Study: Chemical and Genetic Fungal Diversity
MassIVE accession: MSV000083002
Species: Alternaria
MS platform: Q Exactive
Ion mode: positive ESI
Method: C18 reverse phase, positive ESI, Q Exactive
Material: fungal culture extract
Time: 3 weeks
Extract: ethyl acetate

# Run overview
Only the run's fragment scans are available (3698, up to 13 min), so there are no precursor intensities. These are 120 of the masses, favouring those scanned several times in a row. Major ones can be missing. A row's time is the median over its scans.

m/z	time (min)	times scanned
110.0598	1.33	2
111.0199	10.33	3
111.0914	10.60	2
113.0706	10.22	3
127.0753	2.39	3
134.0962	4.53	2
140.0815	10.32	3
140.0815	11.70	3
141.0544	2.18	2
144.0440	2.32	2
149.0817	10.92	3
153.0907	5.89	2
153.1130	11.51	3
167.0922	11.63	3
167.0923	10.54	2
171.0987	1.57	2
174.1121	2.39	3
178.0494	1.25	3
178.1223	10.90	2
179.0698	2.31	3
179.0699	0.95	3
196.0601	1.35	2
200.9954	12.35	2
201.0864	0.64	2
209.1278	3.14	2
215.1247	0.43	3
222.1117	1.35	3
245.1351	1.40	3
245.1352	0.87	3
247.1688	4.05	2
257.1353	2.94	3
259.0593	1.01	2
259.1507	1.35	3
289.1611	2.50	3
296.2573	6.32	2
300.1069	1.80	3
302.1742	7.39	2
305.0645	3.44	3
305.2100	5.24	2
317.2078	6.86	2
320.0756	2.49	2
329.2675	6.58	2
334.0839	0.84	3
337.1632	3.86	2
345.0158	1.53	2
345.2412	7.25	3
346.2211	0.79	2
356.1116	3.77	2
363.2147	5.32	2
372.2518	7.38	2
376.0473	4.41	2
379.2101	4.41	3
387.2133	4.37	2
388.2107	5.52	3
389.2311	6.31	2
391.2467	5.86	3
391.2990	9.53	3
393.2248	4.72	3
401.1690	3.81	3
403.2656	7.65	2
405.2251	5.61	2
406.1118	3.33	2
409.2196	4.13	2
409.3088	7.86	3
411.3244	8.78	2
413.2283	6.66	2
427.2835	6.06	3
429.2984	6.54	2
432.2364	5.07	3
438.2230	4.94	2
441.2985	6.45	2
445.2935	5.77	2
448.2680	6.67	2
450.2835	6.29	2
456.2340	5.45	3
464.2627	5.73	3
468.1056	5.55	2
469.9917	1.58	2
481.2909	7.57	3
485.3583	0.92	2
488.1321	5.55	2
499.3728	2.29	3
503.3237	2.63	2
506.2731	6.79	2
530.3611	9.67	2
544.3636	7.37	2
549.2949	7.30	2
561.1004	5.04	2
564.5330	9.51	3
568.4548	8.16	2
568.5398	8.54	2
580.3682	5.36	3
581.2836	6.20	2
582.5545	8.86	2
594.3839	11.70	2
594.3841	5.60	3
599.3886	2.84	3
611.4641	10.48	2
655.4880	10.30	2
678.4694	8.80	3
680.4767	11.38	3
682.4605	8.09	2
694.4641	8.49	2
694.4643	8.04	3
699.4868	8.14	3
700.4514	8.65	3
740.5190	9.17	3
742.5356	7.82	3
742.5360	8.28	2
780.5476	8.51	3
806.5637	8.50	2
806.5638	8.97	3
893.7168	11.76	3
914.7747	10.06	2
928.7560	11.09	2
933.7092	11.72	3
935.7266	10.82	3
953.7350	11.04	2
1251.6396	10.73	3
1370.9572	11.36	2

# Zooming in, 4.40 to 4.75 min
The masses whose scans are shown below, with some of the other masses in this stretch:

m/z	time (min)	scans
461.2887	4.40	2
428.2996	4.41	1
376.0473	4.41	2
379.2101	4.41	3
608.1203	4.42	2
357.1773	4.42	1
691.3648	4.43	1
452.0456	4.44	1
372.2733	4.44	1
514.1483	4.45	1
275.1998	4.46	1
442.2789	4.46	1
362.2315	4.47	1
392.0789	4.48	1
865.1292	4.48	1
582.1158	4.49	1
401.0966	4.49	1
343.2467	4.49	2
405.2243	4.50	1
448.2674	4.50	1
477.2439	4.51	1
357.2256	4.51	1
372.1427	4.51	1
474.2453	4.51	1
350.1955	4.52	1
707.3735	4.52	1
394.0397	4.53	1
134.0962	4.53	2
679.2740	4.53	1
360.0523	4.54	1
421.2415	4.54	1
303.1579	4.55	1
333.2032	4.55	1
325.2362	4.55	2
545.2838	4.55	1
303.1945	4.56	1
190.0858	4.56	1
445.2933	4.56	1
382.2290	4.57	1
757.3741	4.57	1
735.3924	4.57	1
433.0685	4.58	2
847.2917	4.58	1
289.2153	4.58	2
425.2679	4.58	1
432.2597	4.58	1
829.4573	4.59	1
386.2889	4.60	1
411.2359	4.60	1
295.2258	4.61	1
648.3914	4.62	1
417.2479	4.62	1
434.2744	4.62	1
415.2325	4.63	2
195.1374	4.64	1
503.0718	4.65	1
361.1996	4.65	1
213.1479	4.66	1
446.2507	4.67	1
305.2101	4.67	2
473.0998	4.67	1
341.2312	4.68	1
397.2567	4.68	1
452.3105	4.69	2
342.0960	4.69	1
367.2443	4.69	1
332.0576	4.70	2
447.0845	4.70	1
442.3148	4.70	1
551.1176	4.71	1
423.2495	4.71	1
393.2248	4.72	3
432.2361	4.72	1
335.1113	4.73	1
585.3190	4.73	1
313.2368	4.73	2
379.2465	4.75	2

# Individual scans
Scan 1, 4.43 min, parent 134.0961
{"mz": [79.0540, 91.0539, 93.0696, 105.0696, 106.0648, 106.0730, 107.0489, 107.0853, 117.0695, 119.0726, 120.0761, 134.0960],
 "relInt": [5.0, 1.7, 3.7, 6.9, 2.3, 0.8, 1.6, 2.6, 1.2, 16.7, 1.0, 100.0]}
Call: Ion formula C9H12N+; adduct and structure open. May be an in-source fragment.
Peak formulas, by exact mass: 79.0540 C6H7+ | 91.0539 C7H7+ | 93.0696 C7H9+ | 105.0696 C8H9+ | 106.0648 C7H8N+ | 107.0853 C8H11+ | 117.0695 C9H9+ | 119.0726 C8H9N+• | 134.0960 precursor

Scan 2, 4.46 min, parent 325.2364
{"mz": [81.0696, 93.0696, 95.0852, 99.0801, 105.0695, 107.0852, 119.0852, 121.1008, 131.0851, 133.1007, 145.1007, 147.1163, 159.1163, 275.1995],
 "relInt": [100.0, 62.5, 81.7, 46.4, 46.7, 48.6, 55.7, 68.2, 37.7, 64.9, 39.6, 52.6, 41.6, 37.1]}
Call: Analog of Dihydrotestosterone (CC12CCC3C(CCC4CC(=O)CCC43C)C1CCC2O); mass difference +34.0055, +H2O2. So [M+H]+ of C19H32O4. Reads as two hydroxyls across a double bond. Treat the relationship as a lead only.
Peak formulas, by exact mass: 81.0696 C6H9+ | 93.0696 C7H9+ | 95.0852 C7H11+ | 99.0801 C6H11O+ | 105.0695 C8H9+ | 107.0852 C8H11+ | 119.0852 C9H11+ | 131.0851 C10H11+ | 133.1007 C10H13+ | 145.1007 C11H13+ | 147.1163 C11H15+ | 159.1163 C12H15+

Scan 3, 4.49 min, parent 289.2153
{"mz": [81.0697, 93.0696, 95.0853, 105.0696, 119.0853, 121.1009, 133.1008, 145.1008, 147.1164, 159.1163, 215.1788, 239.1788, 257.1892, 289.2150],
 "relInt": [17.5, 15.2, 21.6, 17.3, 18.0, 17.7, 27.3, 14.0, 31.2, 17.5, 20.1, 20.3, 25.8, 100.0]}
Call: Ion formula C19H29O2+; adduct and structure open.
Peak formulas, by exact mass: 81.0697 C6H9+ | 93.0696 C7H9+ | 95.0853 C7H11+ | 105.0696 C8H9+ | 119.0853 C9H11+ | 133.1008 C10H13+ | 145.1008 C11H13+ | 147.1164 C11H15+ | 159.1163 C12H15+ | 215.1788 C16H23+ | 239.1788 C18H23+ | 257.1892 C18H25O+ | 289.2150 precursor

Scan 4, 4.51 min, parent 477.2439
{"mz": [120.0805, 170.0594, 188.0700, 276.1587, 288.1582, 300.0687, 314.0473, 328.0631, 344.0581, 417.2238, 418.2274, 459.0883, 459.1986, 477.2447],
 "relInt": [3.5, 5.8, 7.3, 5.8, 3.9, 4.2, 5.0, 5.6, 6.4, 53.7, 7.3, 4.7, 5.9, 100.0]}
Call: Ion formula probably C24H38NaO8+.
Peak formulas, by exact mass: 417.2238 C22H34NaO6+ | 477.2447 precursor
Ranked candidates for C24H38O8 [M+Na]+: CC(=O)OC1CC2C(C)(O)C3CCC4C(O)C3(CC(OC(C)=O)C2(O)C1(C)C)CC4(C)O 0.10 | none of these 0.90

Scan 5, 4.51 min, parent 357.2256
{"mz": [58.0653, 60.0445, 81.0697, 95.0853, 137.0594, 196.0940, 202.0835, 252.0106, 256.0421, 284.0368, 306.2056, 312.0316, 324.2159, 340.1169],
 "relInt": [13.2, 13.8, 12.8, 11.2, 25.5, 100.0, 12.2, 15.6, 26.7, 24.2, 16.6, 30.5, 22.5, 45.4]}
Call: Ion formula probably C19H33O6+.

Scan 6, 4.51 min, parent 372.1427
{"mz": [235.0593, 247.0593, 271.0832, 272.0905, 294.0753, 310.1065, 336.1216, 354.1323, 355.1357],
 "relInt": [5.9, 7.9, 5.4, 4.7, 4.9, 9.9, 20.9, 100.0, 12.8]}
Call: Ion C20H22NO6+, likely [M+H]+ of C20H21NO6; structure open.
Peak formulas, by exact mass: 235.0593 C12H11O5+ | 247.0593 C13H11O5+ | 272.0905 C15H14NO4+ | 294.0753 C17H12NO4+ | 310.1065 C18H16NO4+ | 336.1216 C20H18NO4+ | 354.1323 C20H20NO5+

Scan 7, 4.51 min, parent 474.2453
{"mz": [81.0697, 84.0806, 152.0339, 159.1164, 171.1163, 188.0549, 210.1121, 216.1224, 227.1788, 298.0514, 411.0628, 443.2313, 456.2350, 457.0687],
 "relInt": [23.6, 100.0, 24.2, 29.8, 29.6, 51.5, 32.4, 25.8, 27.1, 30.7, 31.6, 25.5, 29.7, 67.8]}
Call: Ion formula probably C26H36NO7+. A better scan would help confirm this.
Peak formulas, by exact mass: 81.0697 C6H9+ | 84.0806 C5H10N+ | 152.0339 C7H6NO3+ | 159.1164 C12H15+ | 171.1163 C13H15+ | 188.0549 C7H10NO5+ | 210.1121 C11H16NO3+ | 216.1224 C10H18NO4+ | 227.1788 C17H23+

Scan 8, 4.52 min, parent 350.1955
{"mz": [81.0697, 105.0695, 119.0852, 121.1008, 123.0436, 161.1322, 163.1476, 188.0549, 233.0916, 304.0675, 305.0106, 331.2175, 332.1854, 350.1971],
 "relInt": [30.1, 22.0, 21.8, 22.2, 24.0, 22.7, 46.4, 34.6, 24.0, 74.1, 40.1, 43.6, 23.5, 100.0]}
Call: Ion formula probably C19H28NO5+.
Peak formulas, by exact mass: 81.0697 C6H9+ | 105.0695 C8H9+ | 119.0852 C9H11+ | 123.0436 C7H7O2+ | 161.1322 C12H17+ | 163.1476 C12H19+ | 188.0549 C7H10NO5+ | 332.1854 C19H26NO4+ | 350.1971 precursor

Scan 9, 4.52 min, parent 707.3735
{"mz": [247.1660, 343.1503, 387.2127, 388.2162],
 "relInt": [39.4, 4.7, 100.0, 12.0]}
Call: Tentative formulas, best first: C39H56NaO10+ 0.53. If right, neutral C39H56O10, [M+Na]+. Under C39H56NaO10+: assigned product ions: 387.2127 C21H32NaO5+, 343.1503 C18H24NaO5+, 247.1660 C14H24NaO2+. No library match.

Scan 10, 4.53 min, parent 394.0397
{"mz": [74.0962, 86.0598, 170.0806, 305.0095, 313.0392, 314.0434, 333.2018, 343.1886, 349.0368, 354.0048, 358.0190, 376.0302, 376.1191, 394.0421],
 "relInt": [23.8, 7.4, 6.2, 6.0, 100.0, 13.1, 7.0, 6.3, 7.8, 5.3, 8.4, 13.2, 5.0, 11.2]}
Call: Neutral losses: H2O to 376.0302. Fragments with one fitting formula: 170.0806 C8H12NO3+, 86.0598 C4H8NO+, 74.0962 C4H12N+. Tentative formulas, best first: C17H16NO6S2+ 0.20. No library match.

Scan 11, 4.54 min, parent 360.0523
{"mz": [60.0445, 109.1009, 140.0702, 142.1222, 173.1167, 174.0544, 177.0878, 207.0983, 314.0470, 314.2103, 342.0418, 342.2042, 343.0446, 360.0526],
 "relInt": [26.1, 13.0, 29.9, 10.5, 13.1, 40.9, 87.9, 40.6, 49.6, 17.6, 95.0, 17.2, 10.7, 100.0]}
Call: Ion C17H14NO6S+, likely [M+H]+ of C17H13NO6S; structure open.

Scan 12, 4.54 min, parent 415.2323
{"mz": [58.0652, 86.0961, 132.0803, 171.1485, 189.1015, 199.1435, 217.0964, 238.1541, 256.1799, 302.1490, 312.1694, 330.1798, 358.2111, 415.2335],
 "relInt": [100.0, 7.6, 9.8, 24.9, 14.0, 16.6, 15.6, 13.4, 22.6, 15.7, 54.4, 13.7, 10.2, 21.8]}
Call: C22H30N4O4, seen as [M+H]+. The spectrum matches Tentoxin, C1(C)C(=O)NC(CC(C)C)C(=O)N(C)C(=Cc2ccccc2)C(=O)NCC(=O)N1C (MSI level 2). No standard was run, so an isomer is possible. Class: Carboxylic acids and derivatives.
Peak formulas, by exact mass: 58.0652 C3H8N+ | 86.0961 C5H12N+ | 132.0803 C9H10N+ | 171.1485 C9H19N2O+ | 189.1015 C11H13N2O+ | 199.1435 C10H19N2O2+ | 217.0964 C12H13N2O2+ | 238.1541 C12H20N3O2+ | 256.1799 C16H22N3+ | 302.1490 C16H20N3O3+ | 312.1694 C18H22N3O2+ | 330.1798 C18H24N3O3+ | 358.2111 C20H28N3O3+ | 415.2335 precursor

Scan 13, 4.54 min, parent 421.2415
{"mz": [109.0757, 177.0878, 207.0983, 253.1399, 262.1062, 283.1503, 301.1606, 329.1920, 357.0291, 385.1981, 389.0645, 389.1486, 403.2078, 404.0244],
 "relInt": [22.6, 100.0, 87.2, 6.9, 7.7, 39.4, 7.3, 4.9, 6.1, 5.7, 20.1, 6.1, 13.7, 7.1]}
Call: [M+H]+ of C16H32N6O7, probably COCOCN(COC)c1nc(N(COC)COC)nc(N(COC)COC)n1. Class: Organonitrogen compounds.
Peak formulas, by exact mass: 109.0757 C6H9N2+ | 177.0878 C7H9N6+ | 207.0983 C8H11N6O+ | 301.1606 C11H21N6O4+ | 329.1920 C13H25N6O4+
Ranked candidates for C16H32N6O7 [M+H]+: COCOCN(COC)c1nc(N(COC)COC)nc(N(COC)COC)n1 0.72 | none of these 0.28

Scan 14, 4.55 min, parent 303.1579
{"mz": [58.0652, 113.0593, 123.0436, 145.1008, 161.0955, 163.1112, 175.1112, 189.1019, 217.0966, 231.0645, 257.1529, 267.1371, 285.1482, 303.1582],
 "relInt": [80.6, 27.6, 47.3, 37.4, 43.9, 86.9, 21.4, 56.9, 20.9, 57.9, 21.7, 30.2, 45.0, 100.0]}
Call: Ion formula C18H23O4+; adduct and structure open.
Peak formulas, by exact mass: 113.0593 C6H9O2+ | 123.0436 C7H7O2+ | 145.1008 C11H13+ | 161.0955 C11H13O+ | 163.1112 C11H15O+ | 175.1112 C12H15O+ | 231.0645 C13H11O4+ | 257.1529 C17H21O2+ | 267.1371 C18H19O2+ | 285.1482 C18H21O3+ | 303.1582 precursor

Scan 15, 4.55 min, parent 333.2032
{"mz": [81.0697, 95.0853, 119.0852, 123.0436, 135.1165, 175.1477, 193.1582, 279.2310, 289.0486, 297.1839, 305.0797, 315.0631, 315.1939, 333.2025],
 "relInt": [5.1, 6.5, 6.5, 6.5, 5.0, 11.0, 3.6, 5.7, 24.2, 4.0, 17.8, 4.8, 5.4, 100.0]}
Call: Ion formula C18H30NaO4+; adduct and structure open. A better scan would help confirm this.

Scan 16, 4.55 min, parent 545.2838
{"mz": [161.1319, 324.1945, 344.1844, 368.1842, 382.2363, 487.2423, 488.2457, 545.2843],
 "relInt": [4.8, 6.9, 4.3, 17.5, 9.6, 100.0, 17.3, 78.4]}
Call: Tentative formulas, best first: C29H41N2O8+ 0.87. Under C29H41N2O8+: assigned ions: 487.2423 C26H35N2O7+, 382.2363 C24H32NO3+, 368.1842 C22H26NO4+, 344.1844 C20H26NO4+, 324.1945 C21H26NO2+, 161.1319 C12H17+. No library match.

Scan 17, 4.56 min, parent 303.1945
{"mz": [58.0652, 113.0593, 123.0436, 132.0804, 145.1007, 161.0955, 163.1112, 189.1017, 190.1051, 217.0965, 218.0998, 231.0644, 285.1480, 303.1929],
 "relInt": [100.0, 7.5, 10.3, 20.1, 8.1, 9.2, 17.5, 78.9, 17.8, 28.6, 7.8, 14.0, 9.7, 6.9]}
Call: Ion formula C19H27O3+; adduct and structure open. A better scan would help confirm this. Some main peaks are unassigned, so the spectrum may be mixed.

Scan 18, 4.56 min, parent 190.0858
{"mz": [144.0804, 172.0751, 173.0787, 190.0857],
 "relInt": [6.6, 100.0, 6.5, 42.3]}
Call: Ion C11H12NO2+, likely [M+H]+ of C11H11NO2; structure open.
Peak formulas, by exact mass: 144.0804 C10H10N+ | 172.0751 C11H10NO+ | 190.0857 precursor

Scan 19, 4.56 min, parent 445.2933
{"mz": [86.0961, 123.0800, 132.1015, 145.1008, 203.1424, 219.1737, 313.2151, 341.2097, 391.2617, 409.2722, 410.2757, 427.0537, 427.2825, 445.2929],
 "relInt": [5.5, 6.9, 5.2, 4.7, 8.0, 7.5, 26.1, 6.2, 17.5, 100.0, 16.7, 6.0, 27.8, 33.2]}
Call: Ion formula C27H41O5+; adduct and structure open.
Peak formulas, by exact mass: 123.0800 C8H11O+ | 145.1008 C11H13+ | 203.1424 C14H19O+ | 219.1737 C15H23O+ | 313.2151 C21H29O2+ | 341.2097 C22H29O3+ | 391.2617 C27H35O2+ | 409.2722 C27H37O3+ | 427.2825 C27H39O4+ | 445.2929 precursor

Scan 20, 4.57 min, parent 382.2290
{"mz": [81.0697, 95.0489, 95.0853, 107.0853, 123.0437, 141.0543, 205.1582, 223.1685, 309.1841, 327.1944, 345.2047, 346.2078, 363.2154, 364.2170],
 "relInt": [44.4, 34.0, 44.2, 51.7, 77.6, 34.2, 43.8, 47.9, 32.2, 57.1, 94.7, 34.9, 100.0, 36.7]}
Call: Ion formula probably C21H33O6+. What was isolated is the M+1 isotope of that ion.

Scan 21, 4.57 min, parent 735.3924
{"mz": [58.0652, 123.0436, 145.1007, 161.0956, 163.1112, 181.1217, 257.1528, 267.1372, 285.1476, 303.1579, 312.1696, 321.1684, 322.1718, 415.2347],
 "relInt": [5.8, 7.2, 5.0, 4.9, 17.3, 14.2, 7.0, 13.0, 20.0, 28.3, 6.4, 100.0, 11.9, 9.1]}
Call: Fragments with one fitting formula: 163.1112 C11H15O+, 145.1007 C11H13+, 123.0436 C7H7O2+, 58.0652 C3H8N+. No confident formula. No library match.

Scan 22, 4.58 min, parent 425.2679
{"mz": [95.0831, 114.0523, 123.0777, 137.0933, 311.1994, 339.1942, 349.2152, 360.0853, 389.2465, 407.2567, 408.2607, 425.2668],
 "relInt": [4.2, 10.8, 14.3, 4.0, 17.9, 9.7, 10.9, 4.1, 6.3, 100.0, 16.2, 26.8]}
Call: Ion formula probably C27H37O4+.
Peak formulas, by exact mass: 311.1994 C21H27O2+ | 339.1942 C22H27O3+ | 349.2152 C24H29O2+ | 389.2465 C27H33O2+ | 407.2567 C27H35O3+ | 425.2668 precursor

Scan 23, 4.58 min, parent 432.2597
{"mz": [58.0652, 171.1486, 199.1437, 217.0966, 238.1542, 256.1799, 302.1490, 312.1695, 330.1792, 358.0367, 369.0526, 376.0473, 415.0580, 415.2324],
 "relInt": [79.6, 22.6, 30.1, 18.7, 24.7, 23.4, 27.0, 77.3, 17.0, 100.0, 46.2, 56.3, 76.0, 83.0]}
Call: Ion formula C22H34N5O4+; adduct and structure open. Class: Carboxylic acids and derivatives.
Peak formulas, by exact mass: 58.0652 C3H8N+ | 171.1486 C9H19N2O+ | 199.1437 C10H19N2O2+ | 217.0966 C12H13N2O2+ | 238.1542 C12H20N3O2+ | 256.1799 C16H22N3+ | 302.1490 C16H20N3O3+ | 312.1695 C18H22N3O2+ | 330.1792 C18H24N3O3+ | 415.2324 C22H31N4O4+

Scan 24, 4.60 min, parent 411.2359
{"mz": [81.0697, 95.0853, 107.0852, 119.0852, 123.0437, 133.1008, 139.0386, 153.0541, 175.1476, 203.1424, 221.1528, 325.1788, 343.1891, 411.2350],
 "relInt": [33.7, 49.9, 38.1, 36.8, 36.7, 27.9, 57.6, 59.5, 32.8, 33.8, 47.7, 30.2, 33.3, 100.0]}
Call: Ion C22H35O7+, likely [M+H]+ of C22H34O7; structure open.
Peak formulas, by exact mass: 81.0697 C6H9+ | 95.0853 C7H11+ | 107.0852 C8H11+ | 119.0852 C9H11+ | 123.0437 C7H7O2+ | 133.1008 C10H13+ | 139.0386 C7H7O3+ | 153.0541 C8H9O3+ | 175.1476 C13H19+ | 203.1424 C14H19O+ | 221.1528 C14H21O2+ | 325.1788 C21H25O3+ | 343.1891 C21H27O4+ | 411.2350 precursor

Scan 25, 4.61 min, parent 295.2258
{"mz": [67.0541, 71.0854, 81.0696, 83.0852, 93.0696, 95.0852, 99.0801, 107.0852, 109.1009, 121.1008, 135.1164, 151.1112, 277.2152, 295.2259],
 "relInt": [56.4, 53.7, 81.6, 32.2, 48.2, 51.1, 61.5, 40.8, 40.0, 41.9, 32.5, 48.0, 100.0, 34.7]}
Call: Ion formula C18H31O3+; adduct and structure open.
Peak formulas, by exact mass: 67.0541 C5H7+ | 71.0854 C5H11+ | 81.0696 C6H9+ | 83.0852 C6H11+ | 93.0696 C7H9+ | 95.0852 C7H11+ | 99.0801 C6H11O+ | 107.0852 C8H11+ | 109.1009 C8H13+ | 135.1164 C10H15+ | 151.1112 C10H15O+ | 277.2152 C18H29O2+ | 295.2259 precursor

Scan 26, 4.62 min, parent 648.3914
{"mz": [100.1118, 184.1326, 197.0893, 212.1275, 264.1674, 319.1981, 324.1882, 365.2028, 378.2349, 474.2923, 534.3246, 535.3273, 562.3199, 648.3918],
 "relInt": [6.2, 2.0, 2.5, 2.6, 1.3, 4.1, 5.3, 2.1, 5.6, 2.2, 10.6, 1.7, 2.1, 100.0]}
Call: Ion C31H55N5NaO8+, likely [M+Na]+ of C31H55N5O8; structure open. Class: Peptidomimetics.
Peak formulas, by exact mass: 100.1118 C6H14N+ | 184.1326 C10H18NO2+ | 197.0893 C7H14N2NaO3+ | 212.1275 C11H18NO3+ | 264.1674 C12H23N3NaO2+ | 319.1981 C16H28N2NaO3+ | 324.1882 C14H27N3NaO4+ | 534.3246 C25H45N5NaO6+ | 648.3918 precursor

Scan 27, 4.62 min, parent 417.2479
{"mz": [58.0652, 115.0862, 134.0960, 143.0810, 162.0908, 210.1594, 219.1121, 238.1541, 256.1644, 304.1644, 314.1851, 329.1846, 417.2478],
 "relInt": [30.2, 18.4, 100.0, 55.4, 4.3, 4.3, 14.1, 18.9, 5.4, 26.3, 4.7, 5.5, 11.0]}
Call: Ion C22H33N4O4+, likely [M+H]+ of C22H32N4O4; structure open. Class: Carboxylic acids and derivatives.
Peak formulas, by exact mass: 58.0652 C3H8N+ | 115.0862 C5H11N2O+ | 134.0960 C9H12N+ | 143.0810 C6H11N2O2+ | 162.0908 C10H12NO+ | 210.1594 C11H20N3O+ | 219.1121 C12H15N2O2+ | 238.1541 C12H20N3O2+ | 256.1644 C12H22N3O3+ | 304.1644 C16H22N3O3+ | 314.1851 C18H24N3O2+ | 329.1846 C19H25N2O3+ | 417.2478 precursor
Ranked candidates for C22H32N4O4 [M+H]+: CC(C)CC1N=C(O)C(C)N(C)C(=O)CN=C(O)C(Cc2ccccc2)N(C)C1=O 0.14 | CC(C)CC1NC(=O)C(Cc2ccccc2)N(C)C(=O)CNC(=O)C(C)N(C)C1=O (in silico) 0.03 | none of these 0.83

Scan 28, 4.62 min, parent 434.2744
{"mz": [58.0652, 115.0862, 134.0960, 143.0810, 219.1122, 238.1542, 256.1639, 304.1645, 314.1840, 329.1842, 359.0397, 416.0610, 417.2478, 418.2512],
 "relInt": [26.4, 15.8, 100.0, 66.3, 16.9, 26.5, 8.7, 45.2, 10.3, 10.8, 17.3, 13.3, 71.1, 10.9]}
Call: Comes out with scan 27, and together they fit one molecule, C22H32N4O4, as [M+H]+ there and [M+NH4]+ here. The ion is then C22H36N5O4+.
Peak formulas, by exact mass: 58.0652 C3H8N+ | 115.0862 C5H11N2O+ | 134.0960 C9H12N+ | 143.0810 C6H11N2O2+ | 219.1122 C12H15N2O2+ | 238.1542 C12H20N3O2+ | 256.1639 C12H22N3O3+ | 304.1645 C16H22N3O3+ | 329.1842 C19H25N2O3+ | 417.2478 C22H33N4O4+

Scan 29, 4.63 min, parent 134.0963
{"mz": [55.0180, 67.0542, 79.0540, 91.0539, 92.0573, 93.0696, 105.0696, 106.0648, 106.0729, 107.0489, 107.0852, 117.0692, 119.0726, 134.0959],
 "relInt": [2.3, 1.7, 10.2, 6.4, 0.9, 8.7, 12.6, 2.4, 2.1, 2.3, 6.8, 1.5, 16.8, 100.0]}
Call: Ion formula C9H12N+; adduct and structure open.
Peak formulas, by exact mass: 67.0542 C5H7+ | 79.0540 C6H7+ | 91.0539 C7H7+ | 93.0696 C7H9+ | 105.0696 C8H9+ | 106.0648 C7H8N+ | 107.0852 C8H11+ | 117.0692 C9H9+ | 119.0726 C8H9N+• | 134.0959 precursor

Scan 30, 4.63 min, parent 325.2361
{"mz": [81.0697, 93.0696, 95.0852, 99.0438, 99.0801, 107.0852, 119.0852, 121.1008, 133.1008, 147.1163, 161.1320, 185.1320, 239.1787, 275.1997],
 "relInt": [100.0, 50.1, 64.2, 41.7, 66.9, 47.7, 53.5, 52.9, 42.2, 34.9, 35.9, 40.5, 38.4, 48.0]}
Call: Ion C19H33O4+, likely [M+H]+ of C19H32O4; structure open.
Peak formulas, by exact mass: 81.0697 C6H9+ | 93.0696 C7H9+ | 95.0852 C7H11+ | 99.0438 C5H7O2+ | 99.0801 C6H11O+ | 107.0852 C8H11+ | 119.0852 C9H11+ | 133.1008 C10H13+ | 147.1163 C11H15+ | 161.1320 C12H17+ | 239.1787 C18H23+ | 275.1997 C18H27O2+

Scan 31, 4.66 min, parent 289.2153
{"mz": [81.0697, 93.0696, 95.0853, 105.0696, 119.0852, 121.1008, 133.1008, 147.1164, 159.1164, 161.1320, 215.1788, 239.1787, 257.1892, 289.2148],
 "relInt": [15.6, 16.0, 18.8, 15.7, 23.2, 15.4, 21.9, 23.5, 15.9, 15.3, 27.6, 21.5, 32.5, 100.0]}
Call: Ion formula C19H29O2+; adduct and structure open.
Peak formulas, by exact mass: 81.0697 C6H9+ | 93.0696 C7H9+ | 95.0853 C7H11+ | 105.0696 C8H9+ | 119.0852 C9H11+ | 133.1008 C10H13+ | 147.1164 C11H15+ | 159.1164 C12H15+ | 161.1320 C12H17+ | 215.1788 C16H23+ | 239.1787 C18H23+ | 257.1892 C18H25O+ | 289.2148 precursor

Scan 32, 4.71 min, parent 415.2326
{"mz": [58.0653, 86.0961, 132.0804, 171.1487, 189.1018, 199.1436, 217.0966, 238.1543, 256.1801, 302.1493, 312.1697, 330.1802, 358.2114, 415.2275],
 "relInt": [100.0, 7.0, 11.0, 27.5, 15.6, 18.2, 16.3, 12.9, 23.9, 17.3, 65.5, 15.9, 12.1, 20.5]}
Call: Putatively Tentoxin (C22H30N4O4, [M+H]+): CC(C)CC1NC(=O)C(C)N(C)C(=O)CNC(=O)C(=Cc2ccccc2)N(C)C1=O Stereochemistry is not determined.
Peak formulas, by exact mass: 58.0653 C3H8N+ | 86.0961 C5H12N+ | 132.0804 C9H10N+ | 171.1487 C9H19N2O+ | 189.1018 C11H13N2O+ | 199.1436 C10H19N2O2+ | 217.0966 C12H13N2O2+ | 238.1543 C12H20N3O2+ | 256.1801 C16H22N3+ | 302.1493 C16H20N3O3+ | 312.1697 C18H22N3O2+ | 330.1802 C18H24N3O3+ | 358.2114 C20H28N3O3+

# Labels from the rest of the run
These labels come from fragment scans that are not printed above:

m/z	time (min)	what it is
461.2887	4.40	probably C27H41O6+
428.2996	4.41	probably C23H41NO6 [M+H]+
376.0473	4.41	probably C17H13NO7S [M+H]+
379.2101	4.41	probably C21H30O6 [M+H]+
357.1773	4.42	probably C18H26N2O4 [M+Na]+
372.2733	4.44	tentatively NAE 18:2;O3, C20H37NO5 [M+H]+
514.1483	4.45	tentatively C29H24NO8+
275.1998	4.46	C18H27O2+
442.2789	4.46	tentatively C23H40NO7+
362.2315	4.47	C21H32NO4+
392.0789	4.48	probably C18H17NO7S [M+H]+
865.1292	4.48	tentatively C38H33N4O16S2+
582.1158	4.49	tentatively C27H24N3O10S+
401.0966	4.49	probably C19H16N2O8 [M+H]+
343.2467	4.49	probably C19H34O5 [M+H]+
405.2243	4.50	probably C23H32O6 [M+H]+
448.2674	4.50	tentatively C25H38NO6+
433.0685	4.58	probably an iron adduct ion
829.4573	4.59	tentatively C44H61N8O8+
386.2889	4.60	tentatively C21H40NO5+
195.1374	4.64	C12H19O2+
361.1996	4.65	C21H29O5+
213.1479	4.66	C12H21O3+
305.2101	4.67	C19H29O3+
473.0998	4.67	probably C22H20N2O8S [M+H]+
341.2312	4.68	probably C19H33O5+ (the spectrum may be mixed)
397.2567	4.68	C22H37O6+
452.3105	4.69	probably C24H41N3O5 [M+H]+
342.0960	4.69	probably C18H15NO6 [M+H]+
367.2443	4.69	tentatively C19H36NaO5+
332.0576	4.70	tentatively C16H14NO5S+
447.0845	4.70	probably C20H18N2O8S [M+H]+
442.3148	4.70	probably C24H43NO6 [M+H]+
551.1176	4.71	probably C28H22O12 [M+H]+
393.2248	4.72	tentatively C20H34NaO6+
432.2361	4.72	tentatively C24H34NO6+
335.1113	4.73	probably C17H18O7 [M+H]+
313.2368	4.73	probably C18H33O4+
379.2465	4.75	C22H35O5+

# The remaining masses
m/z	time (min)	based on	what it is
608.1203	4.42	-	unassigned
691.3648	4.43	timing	probably [2M+Na]+ of the molecule that gives 357.1773 (C18H26N2O4)
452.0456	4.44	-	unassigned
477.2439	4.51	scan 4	tentatively C24H38NaO8+
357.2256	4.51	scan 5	tentatively C19H33O6+
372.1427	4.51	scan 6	probably C20H21NO6 [M+H]+
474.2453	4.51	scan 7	tentatively C26H36NO7+
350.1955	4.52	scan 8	tentatively C19H28NO5+
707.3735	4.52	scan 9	unassigned
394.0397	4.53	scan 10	unassigned
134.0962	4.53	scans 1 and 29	C9H12N+
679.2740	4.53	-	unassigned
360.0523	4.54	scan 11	probably C17H13NO6S [M+H]+
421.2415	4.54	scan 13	likely COCOCN(COC)c1nc(N(COC)COC)nc(N(COC)COC)n1, C16H32N6O7 [M+H]+, usually a lab contaminant
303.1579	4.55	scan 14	C18H23O4+
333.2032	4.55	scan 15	probably C18H30NaO4+
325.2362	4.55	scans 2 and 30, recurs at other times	probably C19H32O4 [M+H]+ (perhaps background, or a peak's tail)
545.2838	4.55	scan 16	unassigned
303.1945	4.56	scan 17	probably C19H27O3+ (the spectrum may be mixed)
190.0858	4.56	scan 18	probably C11H11NO2 [M+H]+
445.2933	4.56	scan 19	C27H41O5+
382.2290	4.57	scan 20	perhaps an isotope peak of C21H33O6+
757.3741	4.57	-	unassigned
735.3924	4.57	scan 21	unassigned
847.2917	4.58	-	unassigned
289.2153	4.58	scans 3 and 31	C19H29O2+
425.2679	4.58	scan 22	tentatively C27H37O4+
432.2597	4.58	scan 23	C22H34N5O4+
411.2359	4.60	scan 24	probably C22H34O7 [M+H]+
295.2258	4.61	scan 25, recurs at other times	C18H31O3+ (perhaps background, or a peak's tail)
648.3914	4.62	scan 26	probably C31H55N5O8 [M+Na]+
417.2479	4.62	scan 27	probably C22H32N4O4 [M+H]+
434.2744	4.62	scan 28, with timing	probably [M+NH4]+ of the molecule that gives 417.2479 (C22H32N4O4)
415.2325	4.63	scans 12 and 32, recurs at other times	putatively Tentoxin or an isomer, C22H30N4O4 [M+H]+ (perhaps background, or a peak's tail)
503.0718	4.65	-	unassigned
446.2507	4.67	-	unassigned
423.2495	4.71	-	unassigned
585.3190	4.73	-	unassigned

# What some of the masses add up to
- At 4.42 min, 2 masses probably come from one molecule, C18H26N2O4: 357.1773 [M+Na]+ and 691.3648 [2M+Na]+.
- At 4.62 min, 2 masses probably come from one molecule, C22H32N4O4: 417.2479 [M+H]+ and 434.2744 [M+NH4]+.